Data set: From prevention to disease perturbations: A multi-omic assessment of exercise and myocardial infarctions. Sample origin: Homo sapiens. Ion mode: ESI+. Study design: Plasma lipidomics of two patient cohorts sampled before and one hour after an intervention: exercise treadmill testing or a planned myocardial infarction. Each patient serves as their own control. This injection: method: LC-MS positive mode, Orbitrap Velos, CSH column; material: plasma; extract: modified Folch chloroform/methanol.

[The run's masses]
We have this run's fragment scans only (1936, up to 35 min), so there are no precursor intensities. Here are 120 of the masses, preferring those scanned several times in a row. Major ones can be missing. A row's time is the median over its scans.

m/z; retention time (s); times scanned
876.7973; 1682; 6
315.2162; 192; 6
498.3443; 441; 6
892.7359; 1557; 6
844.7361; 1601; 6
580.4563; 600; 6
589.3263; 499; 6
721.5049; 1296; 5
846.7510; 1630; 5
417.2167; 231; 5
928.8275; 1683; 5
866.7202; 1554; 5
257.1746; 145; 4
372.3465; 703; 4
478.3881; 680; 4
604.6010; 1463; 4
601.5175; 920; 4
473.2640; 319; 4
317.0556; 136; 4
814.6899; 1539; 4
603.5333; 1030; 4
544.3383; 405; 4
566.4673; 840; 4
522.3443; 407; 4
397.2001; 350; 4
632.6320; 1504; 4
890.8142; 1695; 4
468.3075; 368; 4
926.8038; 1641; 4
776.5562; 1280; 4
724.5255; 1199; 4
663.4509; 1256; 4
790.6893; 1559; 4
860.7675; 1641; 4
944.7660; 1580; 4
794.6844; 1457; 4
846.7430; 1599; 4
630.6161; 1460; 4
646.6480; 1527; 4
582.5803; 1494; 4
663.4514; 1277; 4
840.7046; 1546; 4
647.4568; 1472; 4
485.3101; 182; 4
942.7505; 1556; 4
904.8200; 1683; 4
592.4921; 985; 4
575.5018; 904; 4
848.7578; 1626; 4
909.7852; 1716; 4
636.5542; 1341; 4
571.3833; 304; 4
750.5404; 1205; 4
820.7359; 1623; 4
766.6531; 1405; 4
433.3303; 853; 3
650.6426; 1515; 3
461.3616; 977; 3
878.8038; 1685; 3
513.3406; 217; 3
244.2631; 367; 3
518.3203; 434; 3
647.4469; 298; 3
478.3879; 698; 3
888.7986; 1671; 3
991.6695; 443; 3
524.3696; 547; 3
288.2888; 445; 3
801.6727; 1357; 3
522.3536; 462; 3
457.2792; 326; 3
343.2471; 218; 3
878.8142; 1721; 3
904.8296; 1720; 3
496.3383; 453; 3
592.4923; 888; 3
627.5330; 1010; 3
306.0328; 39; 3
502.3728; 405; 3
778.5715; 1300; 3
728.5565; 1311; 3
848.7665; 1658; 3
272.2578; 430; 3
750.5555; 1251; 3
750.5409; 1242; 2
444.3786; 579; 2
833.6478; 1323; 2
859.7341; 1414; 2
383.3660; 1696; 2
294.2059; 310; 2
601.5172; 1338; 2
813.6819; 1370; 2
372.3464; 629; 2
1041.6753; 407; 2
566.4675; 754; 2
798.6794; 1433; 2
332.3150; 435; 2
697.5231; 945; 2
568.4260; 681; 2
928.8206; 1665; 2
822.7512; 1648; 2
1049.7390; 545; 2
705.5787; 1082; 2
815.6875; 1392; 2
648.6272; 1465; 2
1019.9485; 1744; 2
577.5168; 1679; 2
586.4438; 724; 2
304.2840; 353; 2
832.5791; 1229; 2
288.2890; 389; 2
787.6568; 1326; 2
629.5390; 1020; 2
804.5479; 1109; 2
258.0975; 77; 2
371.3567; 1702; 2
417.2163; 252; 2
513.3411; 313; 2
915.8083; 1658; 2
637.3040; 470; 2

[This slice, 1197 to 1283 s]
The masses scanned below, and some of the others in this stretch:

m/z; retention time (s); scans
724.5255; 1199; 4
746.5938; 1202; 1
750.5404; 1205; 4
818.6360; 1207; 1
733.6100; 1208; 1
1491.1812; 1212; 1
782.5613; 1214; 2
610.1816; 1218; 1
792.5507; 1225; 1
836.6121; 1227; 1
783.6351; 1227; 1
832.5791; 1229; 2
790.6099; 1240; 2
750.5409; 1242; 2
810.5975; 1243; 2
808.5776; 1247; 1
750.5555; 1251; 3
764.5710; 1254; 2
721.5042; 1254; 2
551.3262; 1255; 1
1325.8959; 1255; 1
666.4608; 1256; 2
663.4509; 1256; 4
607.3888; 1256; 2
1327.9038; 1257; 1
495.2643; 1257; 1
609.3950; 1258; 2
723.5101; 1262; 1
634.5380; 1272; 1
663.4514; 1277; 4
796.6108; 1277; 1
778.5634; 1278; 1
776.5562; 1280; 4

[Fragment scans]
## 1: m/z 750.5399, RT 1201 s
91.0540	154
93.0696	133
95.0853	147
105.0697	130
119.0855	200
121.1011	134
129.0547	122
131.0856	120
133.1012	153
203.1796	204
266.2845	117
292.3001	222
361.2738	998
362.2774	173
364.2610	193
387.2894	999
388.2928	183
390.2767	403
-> Composition C43H77NO7P+; not identified further. (p = 1.00).
Fragment ions: 390.2767 C20H41NO4P+; 387.2894 C25H39O3+; 364.2610 C18H39NO4P+; 361.2738 C23H37O3+; 292.3001 C20H38N+; 266.2845 C18H36N+; 203.1796 C15H23+; 133.1012 C10H13+; 131.0856 C10H11+; 129.0547 C6H9O3+; 121.1011 C9H13+; 119.0855 C9H11+; 105.0697 C8H9+; 95.0853 C7H11+; 93.0696 C7H9+; 91.0540 C7H7+

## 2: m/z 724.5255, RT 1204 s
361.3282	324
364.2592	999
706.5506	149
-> Composition C41H75NO7P+; not identified further. (p = 0.98). Class: Glycerophospholipids. A better scan would help confirm this.
Fragment ions: 364.2592 C18H39NO4P+

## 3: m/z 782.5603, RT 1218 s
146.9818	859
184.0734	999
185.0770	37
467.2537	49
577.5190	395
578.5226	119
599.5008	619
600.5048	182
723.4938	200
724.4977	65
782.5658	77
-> Composition C42H82NNaO8P+; not identified further. (p = 0.97). Class: Glycerophospholipids.
Fragment ions: 782.5658 C42H82NNaO8P+ precursor; 723.4938 C39H73NaO8P+ (C3H9N lost); 577.5190 C37H69O4+; 467.2537 C23H41NaO6P+; 146.9818 C2H5NaO4P+

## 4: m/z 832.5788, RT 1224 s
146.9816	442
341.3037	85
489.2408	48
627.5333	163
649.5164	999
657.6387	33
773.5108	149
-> A weak lead: PC 38:4, C46H84NO8P, [M+Na]+. (p = 0.50).
Fragment ions: 773.5108 C43H75NaO8P+ (C3H9N lost); 341.3037 C21H41O3+; 146.9816 C2H5NaO4P+

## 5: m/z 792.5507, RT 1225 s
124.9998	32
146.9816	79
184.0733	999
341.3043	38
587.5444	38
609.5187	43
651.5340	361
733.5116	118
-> Ion formula probably C45H79NO8P+. (p = 0.75). Class: Glycerophospholipids.
Fragment ions: 651.5340 C43H71O4+; 184.0733 C5H15NO4P+

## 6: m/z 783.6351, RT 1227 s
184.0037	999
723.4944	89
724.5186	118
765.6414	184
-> C45H88N2O6P+; most likely C45H87N2O6P as [M+H]+. No structure assigned. (p = 0.91). Class: Sphingolipids. A better scan would help confirm this.
Fragment ions: 184.0037 C6H5N2O3P+•

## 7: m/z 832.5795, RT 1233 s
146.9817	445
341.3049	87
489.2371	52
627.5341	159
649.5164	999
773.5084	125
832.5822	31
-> A weak lead: PC 38:4, C46H84NO8P, [M+Na]+. (p = 0.50).
Fragment ions: 832.5822 C46H84NNaO8P+ precursor; 773.5084 C43H75NaO8P+ (C3H9N lost); 627.5341 C41H71O4+; 489.2371 C25H39NaO6P+; 341.3049 C21H41O3+; 146.9817 C2H5NaO4P+

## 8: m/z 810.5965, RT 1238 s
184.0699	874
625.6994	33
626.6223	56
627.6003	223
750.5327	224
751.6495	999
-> Ion formula probably C46H85NO8P+. Much of the strong signal is not assigned to this ion.

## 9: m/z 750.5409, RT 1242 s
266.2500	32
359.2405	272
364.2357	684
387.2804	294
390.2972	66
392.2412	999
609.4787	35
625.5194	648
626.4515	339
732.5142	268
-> Ion formula probably C43H77NO7P+. A better scan would help confirm this. (p = 0.81).
Fragment ions: 626.4515 C35H65NO6P+; 625.5194 C41H69O4+

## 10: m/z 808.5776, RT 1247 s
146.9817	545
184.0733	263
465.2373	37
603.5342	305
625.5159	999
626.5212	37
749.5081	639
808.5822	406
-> Composition C44H84NNaO8P+; not identified further. (p = 0.95). Class: Glycerophospholipids.
Fragment ions: 808.5822 C44H84NNaO8P+ precursor; 749.5081 C41H75NaO8P+ (C3H9N lost); 603.5342 C39H71O4+; 146.9817 C2H5NaO4P+

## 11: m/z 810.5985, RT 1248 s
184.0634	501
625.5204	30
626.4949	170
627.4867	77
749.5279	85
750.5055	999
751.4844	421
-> Composition C46H85NO8P+; not identified further. Much of the strong signal is not assigned to this ion.

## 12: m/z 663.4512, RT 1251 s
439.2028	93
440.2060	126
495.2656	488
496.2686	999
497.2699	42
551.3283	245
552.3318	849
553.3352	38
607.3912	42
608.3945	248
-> [M+H]+ of C42H63O4P, probably Tris(2,4-di-tert-butylphenyl)phosphate, CC(C)(C)c1ccc(OP(=O)(Oc2ccc(C(C)(C)C)cc2C(C)(C)C)Oc2ccc(C(C)(C)C)cc2C(C)(C)C)c(C(C)(C)C)c1.

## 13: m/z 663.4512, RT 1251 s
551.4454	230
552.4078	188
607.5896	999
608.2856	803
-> Composition C42H64O4P+; not identified further. A better scan would help confirm this. Much of the strong signal is not assigned to this ion.

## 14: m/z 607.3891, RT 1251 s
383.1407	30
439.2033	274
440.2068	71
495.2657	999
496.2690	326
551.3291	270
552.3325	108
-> C38H56O4P+; most likely C38H55O4P as [M+H]+. No structure assigned. (p = 0.85). Class: Organic phosphoric acids and derivatives.
Fragment ions: 551.3291 C34H48O4P+ (C4H8 lost); 495.2657 C30H40O4P+; 439.2033 C26H32O4P+
Candidates for C38H55O4P [M+H]+, with the chance of each: CC(C)(C)c1ccc(OP(=O)(Oc2ccc(C(C)(C)C)cc2C(C)(C)C)Oc2ccc(C(C)(C)C)cc2C(C)(C)C)cc1 (in silico), p=20%; not listed, p=80%

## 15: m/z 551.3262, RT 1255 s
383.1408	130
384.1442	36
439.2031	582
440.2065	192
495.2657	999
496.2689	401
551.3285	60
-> C34H48O4P+; most likely C34H47O4P as [M+H]+. No structure assigned. (p = 0.73).
Fragment ions: 551.3285 C34H48O4P+ precursor; 495.2657 C30H40O4P+ (C4H8 lost); 439.2031 C26H32O4P+; 383.1408 C22H24O4P+
Candidates for C34H47O4P [M+H]+, with the chance of each: bis(2,4-ditert-butylphenyl) phenyl phosphate, CC(C)(C)c1ccc(OP(=O)(Oc2ccccc2)Oc2ccc(C(C)(C)C)cc2C(C)(C)C)c(C(C)(C)C)c1, p=28%; CC(C)(C)c1ccc(OP(=O)(Oc2ccc(C(C)(C)C)cc2)Oc2ccc(C(C)(C)C)cc2C(C)(C)C)cc1 (in silico), p=3%; not listed, p=69%

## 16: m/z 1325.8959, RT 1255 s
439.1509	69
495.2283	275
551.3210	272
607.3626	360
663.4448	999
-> Appears at about the same time as scan 12, and the two masses fit one molecule, C42H63O4P, as [M+H]+ there and [2M+H]+ here. The ion is then C84H127O8P2+.

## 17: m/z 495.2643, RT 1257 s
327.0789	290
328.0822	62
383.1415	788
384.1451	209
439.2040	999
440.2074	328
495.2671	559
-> Composition C30H40O4P+; not identified further. (p = 1.00). Class: Organic phosphoric acids and derivatives.
Fragment ions: 495.2671 C30H40O4P+ precursor; 439.2040 C26H32O4P+ (C4H8 lost); 383.1415 C22H24O4P+; 327.0789 C18H16O4P+

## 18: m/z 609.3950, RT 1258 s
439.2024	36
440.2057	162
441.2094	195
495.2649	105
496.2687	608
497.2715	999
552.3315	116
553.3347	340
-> Ion formula probably C38H56O4P+. What was isolated is the M+2 isotope of that ion.

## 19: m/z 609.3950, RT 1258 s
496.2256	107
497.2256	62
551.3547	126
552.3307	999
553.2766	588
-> Ion formula probably C38H56O4P+. What was isolated is the M+2 isotope of that ion.

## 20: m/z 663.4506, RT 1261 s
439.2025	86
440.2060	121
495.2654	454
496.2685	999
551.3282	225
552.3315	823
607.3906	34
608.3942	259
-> [M+H]+ of C42H63O4P, probably Tris(2,4-di-tert-butylphenyl)phosphate, CC(C)(C)c1ccc(OP(=O)(Oc2ccc(C(C)(C)C)cc2C(C)(C)C)Oc2ccc(C(C)(C)C)cc2C(C)(C)C)c(C(C)(C)C)c1.

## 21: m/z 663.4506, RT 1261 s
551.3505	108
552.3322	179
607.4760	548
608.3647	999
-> Composition C42H64O4P+; not identified further. A better scan would help confirm this. Much of the strong signal is not assigned to this ion.

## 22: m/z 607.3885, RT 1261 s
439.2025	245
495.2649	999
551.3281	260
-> C38H56O4P+; most likely C38H55O4P as [M+H]+. No structure assigned. (p = 0.88). Class: Organic phosphoric acids and derivatives.
Fragment ions: 551.3281 C34H48O4P+ (C4H8 lost); 495.2649 C30H40O4P+; 439.2025 C26H32O4P+
Candidates for C38H55O4P [M+H]+, with the chance of each: CC(C)(C)c1ccc(OP(=O)(Oc2ccc(C(C)(C)C)cc2C(C)(C)C)Oc2ccc(C(C)(C)C)cc2C(C)(C)C)cc1 (in silico), p=16%; (2-tert-butylphenyl) bis(2,4-ditert-butylphenyl) phosphate, CC(C)(C)c1ccc(OP(=O)(Oc2ccccc2C(C)(C)C)Oc2ccc(C(C)(C)C)cc2C(C)(C)C)c(C(C)(C)C)c1, p=4%; not listed, p=80%

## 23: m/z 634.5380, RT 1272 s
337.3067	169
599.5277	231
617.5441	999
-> Ion formula probably C39H72NO5+. Much of the strong signal is not assigned to this ion.

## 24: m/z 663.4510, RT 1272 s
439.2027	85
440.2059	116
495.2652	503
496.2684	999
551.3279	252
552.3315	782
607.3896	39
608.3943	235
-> [M+H]+ of C42H63O4P, probably Tris(2,4-di-tert-butylphenyl)phosphate, CC(C)(C)c1ccc(OP(=O)(Oc2ccc(C(C)(C)C)cc2C(C)(C)C)Oc2ccc(C(C)(C)C)cc2C(C)(C)C)c(C(C)(C)C)c1.

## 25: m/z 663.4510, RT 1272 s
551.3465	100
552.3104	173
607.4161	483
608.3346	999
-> Composition C42H64O4P+; not identified further. A better scan would help confirm this. Much of the strong signal is not assigned to this ion.

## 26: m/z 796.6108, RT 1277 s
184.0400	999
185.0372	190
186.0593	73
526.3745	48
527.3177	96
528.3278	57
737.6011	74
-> Ion formula probably C46H85NO7P+. What was isolated is the M+2 isotope of that ion. (p = 0.67)

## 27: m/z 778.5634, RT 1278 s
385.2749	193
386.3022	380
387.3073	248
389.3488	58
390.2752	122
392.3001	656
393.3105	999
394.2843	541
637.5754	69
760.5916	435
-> Ion formula probably C45H79NO7P+. What was isolated is the M+2 isotope of that ion.

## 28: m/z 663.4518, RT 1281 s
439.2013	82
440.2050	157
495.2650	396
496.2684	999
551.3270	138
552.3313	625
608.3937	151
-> [M+H]+ of C42H63O4P, probably Tris(2,4-di-tert-butylphenyl)phosphate, CC(C)(C)c1ccc(OP(=O)(Oc2ccc(C(C)(C)C)cc2C(C)(C)C)Oc2ccc(C(C)(C)C)cc2C(C)(C)C)c(C(C)(C)C)c1.

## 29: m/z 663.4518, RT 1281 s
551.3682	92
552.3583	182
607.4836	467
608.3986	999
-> [M+H]+ of C42H63O4P, probably Tris(2,4-di-tert-butylphenyl)phosphate, CC(C)(C)c1ccc(OP(=O)(Oc2ccc(C(C)(C)C)cc2C(C)(C)C)Oc2ccc(C(C)(C)C)cc2C(C)(C)C)c(C(C)(C)C)c1. A better scan would help confirm this. (p = 0.78).
Fragment ions: 608.3986 C38H57O4P+•
Candidates for C42H63O4P [M+H]+, with the chance of each: Tris(2,4-di-tert-butylphenyl)phosphate, CC(C)(C)c1ccc(OP(=O)(Oc2ccc(C(C)(C)C)cc2C(C)(C)C)Oc2ccc(C(C)(C)C)cc2C(C)(C)C)c(C(C)(C)C)c1, p=78%; not listed, p=22%

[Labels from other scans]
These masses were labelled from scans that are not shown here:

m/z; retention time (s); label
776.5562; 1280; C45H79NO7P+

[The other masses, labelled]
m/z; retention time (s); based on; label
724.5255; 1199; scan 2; probably C41H75NO7P+
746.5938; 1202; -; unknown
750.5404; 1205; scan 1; C43H77NO7P+
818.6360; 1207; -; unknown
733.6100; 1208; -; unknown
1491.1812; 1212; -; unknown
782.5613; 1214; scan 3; C42H82NNaO8P+
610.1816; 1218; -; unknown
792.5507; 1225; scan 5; tentatively C45H79NO8P+
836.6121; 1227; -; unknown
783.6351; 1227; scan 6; probably C45H87N2O6P [M+H]+
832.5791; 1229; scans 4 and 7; tentatively PC 38:4, C46H84NO8P [M+Na]+
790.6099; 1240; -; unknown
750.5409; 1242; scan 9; tentatively C43H77NO7P+
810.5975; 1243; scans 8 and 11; tentatively C46H85NO8P+ (the spectrum may be mixed)
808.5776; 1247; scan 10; C44H84NNaO8P+
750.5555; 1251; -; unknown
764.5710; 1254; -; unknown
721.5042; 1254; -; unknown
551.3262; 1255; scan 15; probably C34H47O4P [M+H]+
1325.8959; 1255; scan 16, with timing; probably [2M+H]+ of the molecule that gives 663.4509 (likely Tris(2,4-di-tert-butylphenyl)phosphate), usually a lab contaminant
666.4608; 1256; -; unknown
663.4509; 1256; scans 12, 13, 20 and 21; likely Tris(2,4-di-tert-butylphenyl)phosphate, C42H63O4P [M+H]+, usually a lab contaminant
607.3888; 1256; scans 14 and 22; probably C38H55O4P [M+H]+
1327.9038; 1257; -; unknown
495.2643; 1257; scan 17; C30H40O4P+
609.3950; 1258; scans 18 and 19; perhaps an isotope peak of C38H56O4P+
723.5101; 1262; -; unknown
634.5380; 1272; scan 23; tentatively C39H72NO5+ (the spectrum may be mixed)
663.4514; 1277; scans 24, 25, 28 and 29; likely Tris(2,4-di-tert-butylphenyl)phosphate, C42H63O4P [M+H]+, usually a lab contaminant
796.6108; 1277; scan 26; perhaps an isotope peak of C46H85NO7P+
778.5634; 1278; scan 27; perhaps an isotope peak of C45H79NO7P+

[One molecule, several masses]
- At 1256 s, 2 masses probably come from one molecule, likely Tris(2,4-di-tert-butylphenyl)phosphate (C42H63O4P), usually a lab contaminant: 663.4509 [M+H]+ and 1325.8959 [2M+H]+.